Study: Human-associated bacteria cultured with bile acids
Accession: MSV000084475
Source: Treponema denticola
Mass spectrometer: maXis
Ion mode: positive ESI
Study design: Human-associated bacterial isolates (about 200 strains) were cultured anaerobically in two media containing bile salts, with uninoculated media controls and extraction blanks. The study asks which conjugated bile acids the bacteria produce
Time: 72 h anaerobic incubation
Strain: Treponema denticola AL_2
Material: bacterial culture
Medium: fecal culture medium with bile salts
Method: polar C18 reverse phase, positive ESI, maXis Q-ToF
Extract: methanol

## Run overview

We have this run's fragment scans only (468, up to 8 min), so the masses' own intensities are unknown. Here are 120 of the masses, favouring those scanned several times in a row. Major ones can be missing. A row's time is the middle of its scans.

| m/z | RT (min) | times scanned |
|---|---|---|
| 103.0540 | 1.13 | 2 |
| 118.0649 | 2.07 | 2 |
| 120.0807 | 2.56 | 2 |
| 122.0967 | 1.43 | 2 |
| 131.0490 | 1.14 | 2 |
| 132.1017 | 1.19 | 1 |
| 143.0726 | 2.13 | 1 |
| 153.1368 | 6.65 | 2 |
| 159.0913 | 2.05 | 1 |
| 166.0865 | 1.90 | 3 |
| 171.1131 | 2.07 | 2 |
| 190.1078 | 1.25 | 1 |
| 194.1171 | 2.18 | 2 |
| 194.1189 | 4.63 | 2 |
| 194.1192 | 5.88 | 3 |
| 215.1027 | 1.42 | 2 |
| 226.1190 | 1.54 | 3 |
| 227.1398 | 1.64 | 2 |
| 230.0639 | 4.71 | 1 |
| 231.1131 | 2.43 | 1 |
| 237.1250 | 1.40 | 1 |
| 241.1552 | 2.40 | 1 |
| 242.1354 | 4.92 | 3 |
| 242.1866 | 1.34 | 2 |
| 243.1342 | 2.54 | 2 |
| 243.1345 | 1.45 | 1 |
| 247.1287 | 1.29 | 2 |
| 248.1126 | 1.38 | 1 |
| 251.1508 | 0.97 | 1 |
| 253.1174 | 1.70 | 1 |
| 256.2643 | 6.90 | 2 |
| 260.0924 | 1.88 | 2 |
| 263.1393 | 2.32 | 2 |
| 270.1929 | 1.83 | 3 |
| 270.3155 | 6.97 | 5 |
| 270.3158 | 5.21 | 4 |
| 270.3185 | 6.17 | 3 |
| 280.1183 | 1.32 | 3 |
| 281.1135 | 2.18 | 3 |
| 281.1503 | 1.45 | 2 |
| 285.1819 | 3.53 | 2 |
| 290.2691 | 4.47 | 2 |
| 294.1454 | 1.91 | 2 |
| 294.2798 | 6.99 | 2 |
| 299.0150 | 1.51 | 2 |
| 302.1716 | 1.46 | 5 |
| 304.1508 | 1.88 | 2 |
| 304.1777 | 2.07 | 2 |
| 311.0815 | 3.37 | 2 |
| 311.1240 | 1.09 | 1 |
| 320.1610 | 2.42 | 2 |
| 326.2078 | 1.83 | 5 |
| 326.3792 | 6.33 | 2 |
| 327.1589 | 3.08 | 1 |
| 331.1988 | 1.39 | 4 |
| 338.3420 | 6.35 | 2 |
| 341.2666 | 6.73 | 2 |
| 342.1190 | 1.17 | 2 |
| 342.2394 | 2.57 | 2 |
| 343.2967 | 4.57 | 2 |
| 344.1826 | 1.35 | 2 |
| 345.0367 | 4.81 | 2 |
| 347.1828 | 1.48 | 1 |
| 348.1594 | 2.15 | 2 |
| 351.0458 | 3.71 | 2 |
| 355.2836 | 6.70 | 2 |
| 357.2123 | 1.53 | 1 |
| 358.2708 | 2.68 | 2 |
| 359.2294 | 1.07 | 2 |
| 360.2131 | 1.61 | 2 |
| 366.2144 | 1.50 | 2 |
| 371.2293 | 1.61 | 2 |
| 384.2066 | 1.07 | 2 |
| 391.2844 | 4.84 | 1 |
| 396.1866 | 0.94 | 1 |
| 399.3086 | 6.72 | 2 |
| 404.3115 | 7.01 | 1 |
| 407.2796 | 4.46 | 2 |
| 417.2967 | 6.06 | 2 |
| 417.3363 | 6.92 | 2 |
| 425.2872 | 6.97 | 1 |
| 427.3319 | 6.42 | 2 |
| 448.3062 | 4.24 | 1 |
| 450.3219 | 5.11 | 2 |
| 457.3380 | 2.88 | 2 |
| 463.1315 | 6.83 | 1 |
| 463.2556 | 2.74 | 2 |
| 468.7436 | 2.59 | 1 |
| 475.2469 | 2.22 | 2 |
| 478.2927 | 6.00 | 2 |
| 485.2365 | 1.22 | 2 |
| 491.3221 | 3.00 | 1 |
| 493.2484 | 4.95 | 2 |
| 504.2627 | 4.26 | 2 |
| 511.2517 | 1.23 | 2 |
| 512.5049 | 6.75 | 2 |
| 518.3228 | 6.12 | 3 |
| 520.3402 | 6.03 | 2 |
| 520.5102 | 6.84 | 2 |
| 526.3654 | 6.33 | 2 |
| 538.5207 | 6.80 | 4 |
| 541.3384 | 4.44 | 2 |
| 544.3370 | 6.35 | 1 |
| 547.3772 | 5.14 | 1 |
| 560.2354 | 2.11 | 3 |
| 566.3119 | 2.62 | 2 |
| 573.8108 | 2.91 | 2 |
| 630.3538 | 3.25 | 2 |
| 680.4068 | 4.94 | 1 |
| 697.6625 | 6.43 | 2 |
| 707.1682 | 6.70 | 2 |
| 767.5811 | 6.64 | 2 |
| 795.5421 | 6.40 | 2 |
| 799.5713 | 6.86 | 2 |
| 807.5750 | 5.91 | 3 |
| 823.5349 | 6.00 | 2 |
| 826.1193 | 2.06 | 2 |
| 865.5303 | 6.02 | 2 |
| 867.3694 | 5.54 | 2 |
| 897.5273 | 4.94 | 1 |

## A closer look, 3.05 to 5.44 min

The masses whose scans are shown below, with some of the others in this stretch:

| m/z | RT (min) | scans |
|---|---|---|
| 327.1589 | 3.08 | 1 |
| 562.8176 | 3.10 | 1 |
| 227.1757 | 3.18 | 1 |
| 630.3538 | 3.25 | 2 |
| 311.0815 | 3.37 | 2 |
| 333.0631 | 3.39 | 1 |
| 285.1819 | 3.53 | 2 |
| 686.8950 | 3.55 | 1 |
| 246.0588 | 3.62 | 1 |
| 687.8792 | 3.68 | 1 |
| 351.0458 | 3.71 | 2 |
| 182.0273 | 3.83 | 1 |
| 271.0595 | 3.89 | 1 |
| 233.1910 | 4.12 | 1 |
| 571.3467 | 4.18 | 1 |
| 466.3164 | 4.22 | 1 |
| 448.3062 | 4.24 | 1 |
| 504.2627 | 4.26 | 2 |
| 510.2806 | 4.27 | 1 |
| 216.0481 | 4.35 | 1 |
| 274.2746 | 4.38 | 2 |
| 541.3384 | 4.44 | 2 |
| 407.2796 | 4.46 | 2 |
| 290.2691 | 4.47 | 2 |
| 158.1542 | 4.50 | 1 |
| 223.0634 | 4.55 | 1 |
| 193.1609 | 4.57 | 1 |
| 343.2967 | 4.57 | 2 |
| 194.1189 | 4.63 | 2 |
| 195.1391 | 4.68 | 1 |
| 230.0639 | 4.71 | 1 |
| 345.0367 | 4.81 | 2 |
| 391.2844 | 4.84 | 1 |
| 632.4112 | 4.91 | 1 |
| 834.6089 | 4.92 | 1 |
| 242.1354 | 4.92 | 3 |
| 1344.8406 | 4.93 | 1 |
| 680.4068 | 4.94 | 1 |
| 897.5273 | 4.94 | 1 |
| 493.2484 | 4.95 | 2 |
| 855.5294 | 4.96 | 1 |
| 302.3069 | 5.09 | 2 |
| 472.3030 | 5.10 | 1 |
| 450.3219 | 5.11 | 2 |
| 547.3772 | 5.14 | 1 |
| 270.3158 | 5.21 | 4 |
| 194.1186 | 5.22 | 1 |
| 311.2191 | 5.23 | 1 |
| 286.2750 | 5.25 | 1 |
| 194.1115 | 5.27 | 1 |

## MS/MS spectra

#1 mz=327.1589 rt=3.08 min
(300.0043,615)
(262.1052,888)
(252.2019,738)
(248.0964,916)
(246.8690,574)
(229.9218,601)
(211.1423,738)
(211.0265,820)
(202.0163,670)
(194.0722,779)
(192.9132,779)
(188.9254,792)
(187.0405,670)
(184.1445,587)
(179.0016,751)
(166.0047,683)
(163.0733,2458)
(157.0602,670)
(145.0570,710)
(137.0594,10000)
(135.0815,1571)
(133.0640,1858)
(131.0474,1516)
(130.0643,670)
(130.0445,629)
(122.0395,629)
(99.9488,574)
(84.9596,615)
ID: Ion formula C20H23O4+; adduct and structure open. Estimated probability 1.00.
Annotated peaks:
  133.0640 = C9H9O+
  137.0594 = C8H9O2+
Possible structures for C20H26O6 [M+H-2H2O]+ (probability):
  Secoisolariciresinol, COc1cc(CC(CO)C(CO)Cc2ccc(O)c(OC)c2)ccc1O, p=27%
  COc1ccc(CC(CO)C(CO)Cc2ccc(O)c(OC)c2)cc1O (in silico), p=7%
  not listed, p=66%

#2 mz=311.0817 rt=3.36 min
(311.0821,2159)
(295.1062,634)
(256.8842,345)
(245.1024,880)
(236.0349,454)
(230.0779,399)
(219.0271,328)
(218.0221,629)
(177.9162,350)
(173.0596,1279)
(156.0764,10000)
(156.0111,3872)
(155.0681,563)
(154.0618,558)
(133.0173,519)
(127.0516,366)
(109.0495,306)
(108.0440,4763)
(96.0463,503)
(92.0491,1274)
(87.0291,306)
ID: [M+H]+ of C12H14N4O4S, probably Sulfadimethoxine, COc1cc(NS(=O)(=O)c2ccc(N)cc2)nc(OC)n1. Estimated probability 0.76. Likely class: Benzene and substituted derivatives.
Annotated peaks:
  92.0491 = C6H6N+
  108.0440 = C6H6NO+
  156.0111 = C6H6NO2S+
  156.0764 = C6H10N3O2+
  218.0221 = C6H8N3O4S+ (C6H7N lost)
  245.1024 = C12H13N4O2+ (H2O2S lost)
  311.0821 = precursor
Possible structures for C12H14N4O4S [M+H]+ (probability):
  Sulfadimethoxine, COc1cc(NS(=O)(=O)c2ccc(N)cc2)nc(OC)n1, p=76%
  sulphamoprine, COc1cc(OC)nc(NS(=O)(=O)c2ccc(N)cc2)n1, p=9%
  Sulfadoxine, COc1ncnc(NS(=O)(=O)c2ccc(N)cc2)c1OC, p=5%
  not listed, p=10%

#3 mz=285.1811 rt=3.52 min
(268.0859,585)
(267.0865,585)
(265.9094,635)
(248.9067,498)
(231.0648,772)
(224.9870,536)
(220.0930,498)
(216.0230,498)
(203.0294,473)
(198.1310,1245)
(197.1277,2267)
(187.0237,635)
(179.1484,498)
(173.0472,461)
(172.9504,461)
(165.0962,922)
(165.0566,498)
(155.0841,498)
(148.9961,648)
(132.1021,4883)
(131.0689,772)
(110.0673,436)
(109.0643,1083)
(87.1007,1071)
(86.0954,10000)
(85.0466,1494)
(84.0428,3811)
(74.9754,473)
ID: Best ion formula, uncertain: C14H25N2O4+. Estimated probability 0.55. Likely class: Carboxylic acids and derivatives.
Annotated peaks:
  86.0954 = C5H12N+
  109.0643 = C7H9O+
  132.1021 = C6H14NO2+
  197.1277 = C10H17N2O2+ (C4H8O2 lost)

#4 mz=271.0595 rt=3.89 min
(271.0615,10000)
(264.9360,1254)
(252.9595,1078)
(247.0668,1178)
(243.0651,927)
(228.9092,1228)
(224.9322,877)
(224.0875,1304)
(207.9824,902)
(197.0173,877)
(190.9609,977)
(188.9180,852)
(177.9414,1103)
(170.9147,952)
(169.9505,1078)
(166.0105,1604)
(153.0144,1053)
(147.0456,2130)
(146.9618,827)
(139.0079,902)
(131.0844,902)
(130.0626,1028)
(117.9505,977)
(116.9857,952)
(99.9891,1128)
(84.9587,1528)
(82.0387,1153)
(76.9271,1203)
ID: Precursor loses CO to 243.0651.

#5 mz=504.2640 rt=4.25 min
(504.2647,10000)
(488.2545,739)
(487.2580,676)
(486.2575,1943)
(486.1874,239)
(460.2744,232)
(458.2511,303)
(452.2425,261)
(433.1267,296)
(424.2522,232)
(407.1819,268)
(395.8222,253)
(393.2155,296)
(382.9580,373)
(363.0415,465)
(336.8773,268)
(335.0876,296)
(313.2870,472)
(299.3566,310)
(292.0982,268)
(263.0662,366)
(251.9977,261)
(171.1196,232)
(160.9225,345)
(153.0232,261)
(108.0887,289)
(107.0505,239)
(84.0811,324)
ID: Precursor loses CO2 to 460.2744. Low-mass fragments fit 84.0811 C5H10N+. Possible markers: 84.0811 (lysine or pipecolate immonium).

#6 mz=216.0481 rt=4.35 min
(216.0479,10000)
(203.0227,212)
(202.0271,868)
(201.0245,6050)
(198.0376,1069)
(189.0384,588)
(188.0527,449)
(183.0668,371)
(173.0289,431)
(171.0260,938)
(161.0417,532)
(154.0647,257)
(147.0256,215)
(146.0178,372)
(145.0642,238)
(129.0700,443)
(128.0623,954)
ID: Ion C12H10NOS+, likely [M+H]+ of C12H9NOS; structure open. Estimated probability 0.99.
Annotated peaks:
  128.0623 = C10H8+•
  129.0700 = C10H9+ (C2HNOS lost)
  154.0647 = C11H8N+ (CH2OS lost)
  161.0417 = C10H9S+ (C2HNO lost)
  171.0260 = C11H7S+ (CH3NO lost)
  188.0527 = C11H10NS+ (CO lost)
  198.0376 = C12H8NS+ (H2O lost)
  201.0245 = C11H7NOS+•
  216.0479 = precursor

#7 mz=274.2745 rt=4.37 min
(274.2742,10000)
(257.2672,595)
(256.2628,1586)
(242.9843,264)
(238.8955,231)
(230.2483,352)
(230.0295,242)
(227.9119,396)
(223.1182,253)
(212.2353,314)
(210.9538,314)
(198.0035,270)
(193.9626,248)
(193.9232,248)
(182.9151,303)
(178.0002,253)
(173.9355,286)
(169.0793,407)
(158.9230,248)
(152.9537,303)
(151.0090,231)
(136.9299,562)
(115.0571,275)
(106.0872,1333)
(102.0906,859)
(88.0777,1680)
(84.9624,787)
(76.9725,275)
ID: Best ion formula, uncertain: C16H36NO2+.

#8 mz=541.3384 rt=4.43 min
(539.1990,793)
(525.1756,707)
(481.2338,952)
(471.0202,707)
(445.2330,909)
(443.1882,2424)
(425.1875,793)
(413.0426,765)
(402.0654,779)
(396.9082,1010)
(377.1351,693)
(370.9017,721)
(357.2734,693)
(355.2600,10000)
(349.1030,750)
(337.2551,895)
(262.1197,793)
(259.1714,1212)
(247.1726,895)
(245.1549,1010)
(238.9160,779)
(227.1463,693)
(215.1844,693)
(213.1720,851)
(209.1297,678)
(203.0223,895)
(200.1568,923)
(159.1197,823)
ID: Best ion formula, uncertain: C29H49O9+. A better scan would help confirm this. Some main peaks are unassigned, so the spectrum may be mixed.

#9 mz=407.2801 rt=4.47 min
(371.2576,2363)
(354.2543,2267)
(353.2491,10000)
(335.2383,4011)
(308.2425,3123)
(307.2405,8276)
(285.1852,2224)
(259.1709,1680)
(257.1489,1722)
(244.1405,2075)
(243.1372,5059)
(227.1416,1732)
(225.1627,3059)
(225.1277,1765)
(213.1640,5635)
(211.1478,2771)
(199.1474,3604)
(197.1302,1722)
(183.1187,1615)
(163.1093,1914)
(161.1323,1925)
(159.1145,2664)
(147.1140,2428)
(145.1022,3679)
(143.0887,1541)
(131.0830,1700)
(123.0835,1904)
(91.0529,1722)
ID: Ion formula C24H39O5+; adduct and structure open. A better scan would help confirm this.

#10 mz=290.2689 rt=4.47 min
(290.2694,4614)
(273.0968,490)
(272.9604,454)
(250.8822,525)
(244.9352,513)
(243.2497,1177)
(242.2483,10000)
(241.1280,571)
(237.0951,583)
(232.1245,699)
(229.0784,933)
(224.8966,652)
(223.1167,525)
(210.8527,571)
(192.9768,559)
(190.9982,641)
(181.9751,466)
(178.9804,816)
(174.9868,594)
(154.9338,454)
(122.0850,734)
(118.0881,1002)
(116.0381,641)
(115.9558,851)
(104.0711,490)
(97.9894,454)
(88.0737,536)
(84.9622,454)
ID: Best ion formula, uncertain: C16H36NO3+. Estimated probability 0.80.
Annotated peaks:
  104.0711 = C4H10NO2+
  242.2483 = C15H32NO+ (CH4O2 lost)
  290.2694 = precursor

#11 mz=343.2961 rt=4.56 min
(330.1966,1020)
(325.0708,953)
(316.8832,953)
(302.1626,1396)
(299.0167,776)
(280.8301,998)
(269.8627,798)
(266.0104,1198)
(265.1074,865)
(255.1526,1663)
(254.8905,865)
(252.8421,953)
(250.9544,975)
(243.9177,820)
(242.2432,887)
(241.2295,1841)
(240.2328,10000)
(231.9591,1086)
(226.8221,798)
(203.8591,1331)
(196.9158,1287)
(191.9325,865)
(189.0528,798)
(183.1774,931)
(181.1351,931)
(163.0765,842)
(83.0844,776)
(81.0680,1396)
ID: Best ion formula, uncertain: C19H39N2O3+.

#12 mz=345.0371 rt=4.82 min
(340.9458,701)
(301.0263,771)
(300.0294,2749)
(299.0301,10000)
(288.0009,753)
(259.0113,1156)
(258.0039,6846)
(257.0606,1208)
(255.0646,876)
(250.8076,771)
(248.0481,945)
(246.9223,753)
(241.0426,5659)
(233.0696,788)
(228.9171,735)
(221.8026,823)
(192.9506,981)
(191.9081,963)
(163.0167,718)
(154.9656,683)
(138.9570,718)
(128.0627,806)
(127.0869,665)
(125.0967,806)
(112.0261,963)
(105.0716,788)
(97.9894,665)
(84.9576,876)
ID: Ion C16H13N2O3S2+, likely [M+H]+ of C16H12N2O3S2; structure open. A better scan would help confirm this. Estimated probability 0.73.
Annotated peaks:
  233.0696 = C15H9N2O+
  241.0426 = C13H9N2OS+
  258.0039 = C13H8NOS2+ (C3H5NO2 lost)
  259.0113 = C13H9NOS2+•
  299.0301 = C15H11N2OS2+ (CH2O2 lost)

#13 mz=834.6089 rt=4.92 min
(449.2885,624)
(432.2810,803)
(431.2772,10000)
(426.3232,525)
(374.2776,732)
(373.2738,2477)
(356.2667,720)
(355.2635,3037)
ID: Ion formula C48H84NO10+; adduct and structure open. Estimated probability 0.97.
Annotated peaks:
  355.2635 = C24H35O2+
  373.2738 = C24H37O3+
  431.2772 = C26H39O5+
  449.2885 = C26H41O6+

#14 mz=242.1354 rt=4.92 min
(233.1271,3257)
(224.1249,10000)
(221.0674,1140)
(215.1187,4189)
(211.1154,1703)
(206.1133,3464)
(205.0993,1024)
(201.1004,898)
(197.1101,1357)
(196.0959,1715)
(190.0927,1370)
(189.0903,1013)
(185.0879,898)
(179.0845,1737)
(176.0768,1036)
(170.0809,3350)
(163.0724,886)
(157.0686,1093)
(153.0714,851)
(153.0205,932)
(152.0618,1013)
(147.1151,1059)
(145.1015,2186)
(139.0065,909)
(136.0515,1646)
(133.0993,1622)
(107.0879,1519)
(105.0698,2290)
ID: Precursor loses H2O to 224.1249, 2 H2O to 206.1133.

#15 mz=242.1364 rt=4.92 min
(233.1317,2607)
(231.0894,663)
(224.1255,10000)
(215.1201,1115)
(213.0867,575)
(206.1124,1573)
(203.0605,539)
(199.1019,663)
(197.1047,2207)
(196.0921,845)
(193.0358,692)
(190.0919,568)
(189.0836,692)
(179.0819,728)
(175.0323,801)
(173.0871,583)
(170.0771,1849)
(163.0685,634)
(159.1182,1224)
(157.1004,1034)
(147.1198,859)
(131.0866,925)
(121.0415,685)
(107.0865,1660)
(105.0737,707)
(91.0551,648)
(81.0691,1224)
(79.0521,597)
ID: Precursor loses H2O to 224.1255. Low-mass fragments fit 81.0691 C6H9+.

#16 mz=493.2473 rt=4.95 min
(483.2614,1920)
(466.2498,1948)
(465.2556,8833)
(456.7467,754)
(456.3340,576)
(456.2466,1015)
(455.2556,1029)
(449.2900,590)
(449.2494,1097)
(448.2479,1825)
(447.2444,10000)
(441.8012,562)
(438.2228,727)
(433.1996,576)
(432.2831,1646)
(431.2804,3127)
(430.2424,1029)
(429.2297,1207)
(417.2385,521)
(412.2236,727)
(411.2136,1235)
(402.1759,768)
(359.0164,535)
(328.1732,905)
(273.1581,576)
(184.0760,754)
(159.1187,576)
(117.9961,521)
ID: Best ion formula, uncertain: C27H33N4O5+. A better scan would help confirm this.

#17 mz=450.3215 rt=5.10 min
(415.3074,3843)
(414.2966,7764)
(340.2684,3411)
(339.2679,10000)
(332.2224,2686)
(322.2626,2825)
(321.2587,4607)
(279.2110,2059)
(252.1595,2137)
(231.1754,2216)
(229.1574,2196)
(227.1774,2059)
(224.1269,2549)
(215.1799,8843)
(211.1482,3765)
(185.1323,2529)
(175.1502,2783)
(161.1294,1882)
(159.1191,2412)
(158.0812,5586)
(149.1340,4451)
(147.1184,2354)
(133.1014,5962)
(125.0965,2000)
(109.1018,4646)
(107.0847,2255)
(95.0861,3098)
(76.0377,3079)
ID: [M+H]+ of C26H43NO5: glycodeoxycholic acid, CC(CCC(=O)NCC(=O)O)C1CCC2C3CCC4CC(O)CCC4(C)C3CC(O)C12C, or an isomer much like it. Estimated probability 0.92.
Annotated peaks:
  95.0861 = C7H11+
  107.0847 = C8H11+
  109.1018 = C8H13+
  125.0965 = C8H13O+
  133.1014 = C10H13+
  158.0812 = C7H12NO3+
  185.1323 = C14H17+
  211.1482 = C16H19+
  215.1799 = C16H23+
  224.1269 = C12H18NO3+
  229.1574 = C16H21O+
  252.1595 = C14H22NO3+
  321.2587 = C24H33+
  332.2224 = C20H30NO3+
  339.2679 = C24H35O+
  415.3074 = C26H41NO3+•
Possible structures for C26H43NO5 [M+H]+ (probability):
  glycodeoxycholic acid, CC(CCC(=O)NCC(=O)O)C1CCC2C3CCC4CC(O)CCC4(C)C3CC(O)C12C, p=45%
  Glycoursodeoxycholic acid, CC(CCC(=O)NCC(=O)O)C1CCC2C3C(O)CC4CC(O)CCC4(C)C3CCC12C, p=11%
  Glycohyodeoxycholic acid, CC(CCC(=O)NCC(=O)O)C1CCC2C3CC(O)C4CC(O)CCC4(C)C3CCC12C, p=5%
  not listed, p=39%

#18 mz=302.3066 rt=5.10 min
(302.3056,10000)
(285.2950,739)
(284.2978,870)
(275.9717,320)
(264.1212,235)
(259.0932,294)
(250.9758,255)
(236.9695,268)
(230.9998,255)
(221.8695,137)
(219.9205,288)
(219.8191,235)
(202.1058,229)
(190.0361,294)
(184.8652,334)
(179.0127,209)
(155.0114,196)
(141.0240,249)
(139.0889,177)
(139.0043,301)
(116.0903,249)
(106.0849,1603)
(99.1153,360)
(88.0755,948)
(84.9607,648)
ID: Ion formula C18H40NO2+; adduct and structure open. A better scan would help confirm this.

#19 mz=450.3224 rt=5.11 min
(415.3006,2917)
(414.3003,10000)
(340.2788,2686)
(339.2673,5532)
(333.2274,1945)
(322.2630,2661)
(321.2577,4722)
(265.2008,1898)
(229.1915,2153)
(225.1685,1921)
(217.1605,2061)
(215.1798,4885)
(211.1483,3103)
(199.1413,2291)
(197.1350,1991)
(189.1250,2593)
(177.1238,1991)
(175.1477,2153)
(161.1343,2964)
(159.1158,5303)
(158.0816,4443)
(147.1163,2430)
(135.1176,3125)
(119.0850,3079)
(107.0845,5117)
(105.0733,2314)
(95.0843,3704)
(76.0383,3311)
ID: Likely glycodeoxycholic acid, CC(CCC(=O)NCC(=O)O)C1CCC2C3CCC4CC(O)CCC4(C)C3CC(O)C12C or a close isomer (C26H43NO5, [M+H]+).

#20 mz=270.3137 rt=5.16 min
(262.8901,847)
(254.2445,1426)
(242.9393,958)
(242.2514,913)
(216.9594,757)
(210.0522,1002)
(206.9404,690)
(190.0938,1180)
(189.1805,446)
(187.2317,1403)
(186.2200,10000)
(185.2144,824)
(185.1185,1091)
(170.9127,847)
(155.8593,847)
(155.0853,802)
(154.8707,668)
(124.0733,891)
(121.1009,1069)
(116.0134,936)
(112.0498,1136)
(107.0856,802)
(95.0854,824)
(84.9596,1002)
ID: Ion formula C18H40N+; adduct and structure open. A better scan would help confirm this.

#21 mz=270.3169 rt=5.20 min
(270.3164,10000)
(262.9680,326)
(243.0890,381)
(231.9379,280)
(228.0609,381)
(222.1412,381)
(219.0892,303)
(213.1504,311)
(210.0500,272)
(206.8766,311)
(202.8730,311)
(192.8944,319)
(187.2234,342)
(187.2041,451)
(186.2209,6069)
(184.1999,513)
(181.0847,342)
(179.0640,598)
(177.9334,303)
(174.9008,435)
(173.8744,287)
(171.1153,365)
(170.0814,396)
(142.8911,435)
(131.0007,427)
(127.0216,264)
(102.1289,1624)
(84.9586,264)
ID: Ion formula C18H40N+; adduct and structure open. Estimated probability 0.97. Likely class: Organonitrogen compounds. A better scan would help confirm this.
Annotated peaks:
  186.2209 = C12H28N+ (C6H12 lost)
  270.3164 = precursor

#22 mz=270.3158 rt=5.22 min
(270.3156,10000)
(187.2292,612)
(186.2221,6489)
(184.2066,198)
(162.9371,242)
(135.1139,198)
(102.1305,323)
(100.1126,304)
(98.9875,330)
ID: Ion formula C18H40N+; adduct and structure open. Estimated probability 0.98. Likely class: Organonitrogen compounds. A better scan would help confirm this.
Annotated peaks:
  100.1126 = C6H14N+
  186.2221 = C12H28N+ (C6H12 lost)
  270.3156 = precursor

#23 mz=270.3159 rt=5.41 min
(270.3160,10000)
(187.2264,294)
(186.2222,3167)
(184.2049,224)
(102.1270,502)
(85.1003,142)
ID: Ion formula C18H40N+; adduct and structure open. Estimated probability 1.00. Likely class: Organonitrogen compounds.
Annotated peaks:
  85.1003 = C6H13+
  102.1270 = C6H16N+
  184.2049 = C12H26N+ (C6H14 lost)
  186.2222 = C12H28N+ (C6H12 lost)
  270.3160 = precursor

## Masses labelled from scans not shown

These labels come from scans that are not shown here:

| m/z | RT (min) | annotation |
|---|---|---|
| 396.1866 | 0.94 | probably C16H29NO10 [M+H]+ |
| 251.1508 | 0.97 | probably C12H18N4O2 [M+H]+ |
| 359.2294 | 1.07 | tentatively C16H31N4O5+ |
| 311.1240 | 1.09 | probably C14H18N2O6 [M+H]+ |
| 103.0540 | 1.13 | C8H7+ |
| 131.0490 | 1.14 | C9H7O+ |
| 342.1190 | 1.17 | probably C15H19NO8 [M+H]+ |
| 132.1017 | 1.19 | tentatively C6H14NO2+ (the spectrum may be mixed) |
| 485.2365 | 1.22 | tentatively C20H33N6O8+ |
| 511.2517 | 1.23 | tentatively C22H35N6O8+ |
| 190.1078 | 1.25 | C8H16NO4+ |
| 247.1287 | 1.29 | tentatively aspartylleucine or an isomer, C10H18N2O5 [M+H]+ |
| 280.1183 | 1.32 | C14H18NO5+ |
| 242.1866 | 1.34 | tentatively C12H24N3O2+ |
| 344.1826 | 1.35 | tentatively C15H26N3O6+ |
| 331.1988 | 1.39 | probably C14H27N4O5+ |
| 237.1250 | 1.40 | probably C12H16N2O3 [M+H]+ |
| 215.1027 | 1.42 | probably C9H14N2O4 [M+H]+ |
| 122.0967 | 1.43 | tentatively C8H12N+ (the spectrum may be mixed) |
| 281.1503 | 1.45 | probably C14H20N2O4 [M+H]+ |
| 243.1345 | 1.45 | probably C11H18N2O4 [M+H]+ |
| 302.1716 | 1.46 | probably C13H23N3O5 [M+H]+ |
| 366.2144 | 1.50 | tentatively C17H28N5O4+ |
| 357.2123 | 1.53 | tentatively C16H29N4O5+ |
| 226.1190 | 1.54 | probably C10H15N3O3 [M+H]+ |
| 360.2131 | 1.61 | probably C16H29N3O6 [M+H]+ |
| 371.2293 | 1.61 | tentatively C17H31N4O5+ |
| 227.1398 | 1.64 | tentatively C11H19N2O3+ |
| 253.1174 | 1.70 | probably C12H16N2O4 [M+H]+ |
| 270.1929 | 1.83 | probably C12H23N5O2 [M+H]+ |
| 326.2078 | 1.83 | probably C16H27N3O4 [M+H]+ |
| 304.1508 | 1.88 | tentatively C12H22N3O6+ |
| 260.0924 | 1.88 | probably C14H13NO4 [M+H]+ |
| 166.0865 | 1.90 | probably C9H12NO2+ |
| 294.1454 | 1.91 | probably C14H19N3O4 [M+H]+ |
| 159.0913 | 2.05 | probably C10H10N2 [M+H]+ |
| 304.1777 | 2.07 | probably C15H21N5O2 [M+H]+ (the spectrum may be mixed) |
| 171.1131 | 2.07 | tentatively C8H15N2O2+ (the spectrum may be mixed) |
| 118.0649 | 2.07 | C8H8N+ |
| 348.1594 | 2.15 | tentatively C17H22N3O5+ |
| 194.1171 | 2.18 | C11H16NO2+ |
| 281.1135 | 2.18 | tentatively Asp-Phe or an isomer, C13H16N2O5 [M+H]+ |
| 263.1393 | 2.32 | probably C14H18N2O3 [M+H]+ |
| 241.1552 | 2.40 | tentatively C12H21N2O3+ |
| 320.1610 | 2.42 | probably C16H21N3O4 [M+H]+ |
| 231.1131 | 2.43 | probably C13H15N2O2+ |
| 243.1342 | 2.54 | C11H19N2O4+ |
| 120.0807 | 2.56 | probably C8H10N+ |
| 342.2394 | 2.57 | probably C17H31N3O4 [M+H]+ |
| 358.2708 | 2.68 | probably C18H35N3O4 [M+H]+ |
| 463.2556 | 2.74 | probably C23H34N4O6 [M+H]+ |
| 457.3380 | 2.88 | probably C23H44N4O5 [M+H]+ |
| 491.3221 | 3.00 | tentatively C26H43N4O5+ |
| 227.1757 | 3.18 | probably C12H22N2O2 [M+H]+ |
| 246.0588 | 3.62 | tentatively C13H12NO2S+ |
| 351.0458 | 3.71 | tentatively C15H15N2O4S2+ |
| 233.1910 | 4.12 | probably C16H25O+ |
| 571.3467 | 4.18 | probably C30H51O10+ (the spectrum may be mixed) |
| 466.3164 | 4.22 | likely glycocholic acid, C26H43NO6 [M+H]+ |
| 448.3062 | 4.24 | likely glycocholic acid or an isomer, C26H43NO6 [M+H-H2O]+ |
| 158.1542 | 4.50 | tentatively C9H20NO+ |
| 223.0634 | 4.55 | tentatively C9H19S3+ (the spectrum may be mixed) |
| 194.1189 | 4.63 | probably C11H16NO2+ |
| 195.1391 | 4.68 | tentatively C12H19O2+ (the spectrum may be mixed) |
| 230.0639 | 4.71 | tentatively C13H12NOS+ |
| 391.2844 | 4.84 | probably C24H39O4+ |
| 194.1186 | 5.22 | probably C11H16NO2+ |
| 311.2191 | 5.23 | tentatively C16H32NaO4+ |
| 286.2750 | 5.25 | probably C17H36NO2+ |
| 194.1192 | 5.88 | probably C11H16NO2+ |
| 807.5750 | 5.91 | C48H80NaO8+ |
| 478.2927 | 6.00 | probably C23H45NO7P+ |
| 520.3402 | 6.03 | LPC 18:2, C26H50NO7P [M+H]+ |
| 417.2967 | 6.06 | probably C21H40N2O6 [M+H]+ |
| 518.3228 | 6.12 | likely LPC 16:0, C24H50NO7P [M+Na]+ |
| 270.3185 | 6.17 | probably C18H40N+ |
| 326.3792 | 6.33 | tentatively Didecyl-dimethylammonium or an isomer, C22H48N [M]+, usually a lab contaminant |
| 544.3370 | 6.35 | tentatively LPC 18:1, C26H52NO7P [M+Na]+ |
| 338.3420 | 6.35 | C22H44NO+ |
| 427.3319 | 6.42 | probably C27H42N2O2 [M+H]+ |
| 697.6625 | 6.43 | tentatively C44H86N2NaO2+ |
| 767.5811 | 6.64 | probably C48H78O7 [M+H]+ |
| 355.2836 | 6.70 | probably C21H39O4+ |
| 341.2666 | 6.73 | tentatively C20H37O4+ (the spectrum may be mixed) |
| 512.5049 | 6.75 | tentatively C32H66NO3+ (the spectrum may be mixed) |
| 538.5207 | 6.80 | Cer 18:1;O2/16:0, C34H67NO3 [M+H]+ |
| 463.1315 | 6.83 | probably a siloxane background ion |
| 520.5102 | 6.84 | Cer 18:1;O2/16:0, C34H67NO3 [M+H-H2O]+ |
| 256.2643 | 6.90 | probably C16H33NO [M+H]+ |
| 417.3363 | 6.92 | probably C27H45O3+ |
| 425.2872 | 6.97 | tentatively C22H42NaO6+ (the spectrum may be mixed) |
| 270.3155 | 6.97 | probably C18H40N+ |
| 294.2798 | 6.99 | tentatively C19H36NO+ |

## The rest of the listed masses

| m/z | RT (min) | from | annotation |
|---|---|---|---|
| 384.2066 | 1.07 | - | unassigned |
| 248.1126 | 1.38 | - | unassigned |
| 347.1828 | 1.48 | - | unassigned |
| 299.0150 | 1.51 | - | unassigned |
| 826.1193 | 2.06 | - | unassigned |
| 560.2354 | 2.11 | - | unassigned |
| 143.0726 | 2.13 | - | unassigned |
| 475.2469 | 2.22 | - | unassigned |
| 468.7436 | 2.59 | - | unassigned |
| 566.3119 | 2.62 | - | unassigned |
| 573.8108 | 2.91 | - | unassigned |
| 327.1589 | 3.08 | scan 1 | C20H23O4+ |
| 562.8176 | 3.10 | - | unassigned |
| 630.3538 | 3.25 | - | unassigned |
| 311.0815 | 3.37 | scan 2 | likely Sulfadimethoxine, C12H14N4O4S [M+H]+, often an added standard |
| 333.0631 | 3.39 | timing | probably [M+Na]+ of the molecule that gives 311.0815 (likely Sulfadimethoxine), often an added standard |
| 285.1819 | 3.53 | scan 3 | tentatively C14H25N2O4+ |
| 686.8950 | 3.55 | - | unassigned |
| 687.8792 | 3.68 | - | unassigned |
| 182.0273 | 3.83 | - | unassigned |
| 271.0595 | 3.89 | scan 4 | unassigned |
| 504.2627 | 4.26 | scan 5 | unassigned |
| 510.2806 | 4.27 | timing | probably [M+2Na-H]+ of the molecule that gives 466.3164 (likely glycocholic acid) |
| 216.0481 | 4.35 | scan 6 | probably C12H9NOS [M+H]+ |
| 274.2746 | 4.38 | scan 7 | tentatively C16H36NO2+ |
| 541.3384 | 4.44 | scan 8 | tentatively C29H49O9+ (the spectrum may be mixed) |
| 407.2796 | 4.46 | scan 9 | probably C24H39O5+ |
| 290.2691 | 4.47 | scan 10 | tentatively C16H36NO3+ |
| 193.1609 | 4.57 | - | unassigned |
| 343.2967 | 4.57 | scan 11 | tentatively C19H39N2O3+ |
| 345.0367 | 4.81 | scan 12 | probably C16H12N2O3S2 [M+H]+ |
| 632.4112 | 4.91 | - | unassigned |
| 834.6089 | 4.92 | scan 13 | C48H84NO10+ |
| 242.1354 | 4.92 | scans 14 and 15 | unassigned |
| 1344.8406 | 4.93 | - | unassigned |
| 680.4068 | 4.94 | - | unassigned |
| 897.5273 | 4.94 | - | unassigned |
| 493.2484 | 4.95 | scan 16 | tentatively C27H33N4O5+ |
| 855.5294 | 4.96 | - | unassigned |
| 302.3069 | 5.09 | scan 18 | probably C18H40NO2+ |
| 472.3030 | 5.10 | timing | probably [M+Na]+ of the molecule that gives 450.3219 (glycodeoxycholic acid or an isomer) |
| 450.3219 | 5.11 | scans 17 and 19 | glycodeoxycholic acid or an isomer, C26H43NO5 [M+H]+ |
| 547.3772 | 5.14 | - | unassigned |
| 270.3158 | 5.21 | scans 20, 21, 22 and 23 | probably C18H40N+ |
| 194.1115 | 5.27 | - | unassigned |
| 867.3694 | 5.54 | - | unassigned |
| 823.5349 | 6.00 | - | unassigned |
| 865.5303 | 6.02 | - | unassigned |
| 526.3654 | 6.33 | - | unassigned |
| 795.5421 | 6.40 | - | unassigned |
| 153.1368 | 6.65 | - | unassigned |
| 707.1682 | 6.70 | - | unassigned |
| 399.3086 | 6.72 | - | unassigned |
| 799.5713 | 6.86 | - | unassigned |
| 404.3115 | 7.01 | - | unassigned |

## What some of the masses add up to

- At 3.37 min, 2 masses probably come from one molecule, likely Sulfadimethoxine (C12H14N4O4S), often an added standard: 311.0815 [M+H]+ and 333.0631 [M+Na]+.
- At 4.22 min, 2 masses probably come from one molecule, likely glycocholic acid (C26H43NO6): 466.3164 [M+H]+ and 510.2806 [M+2Na-H]+.
- At 5.11 min, 2 masses probably come from one molecule, glycodeoxycholic acid or an isomer (C26H43NO5): 450.3219 [M+H]+ and 472.3030 [M+Na]+.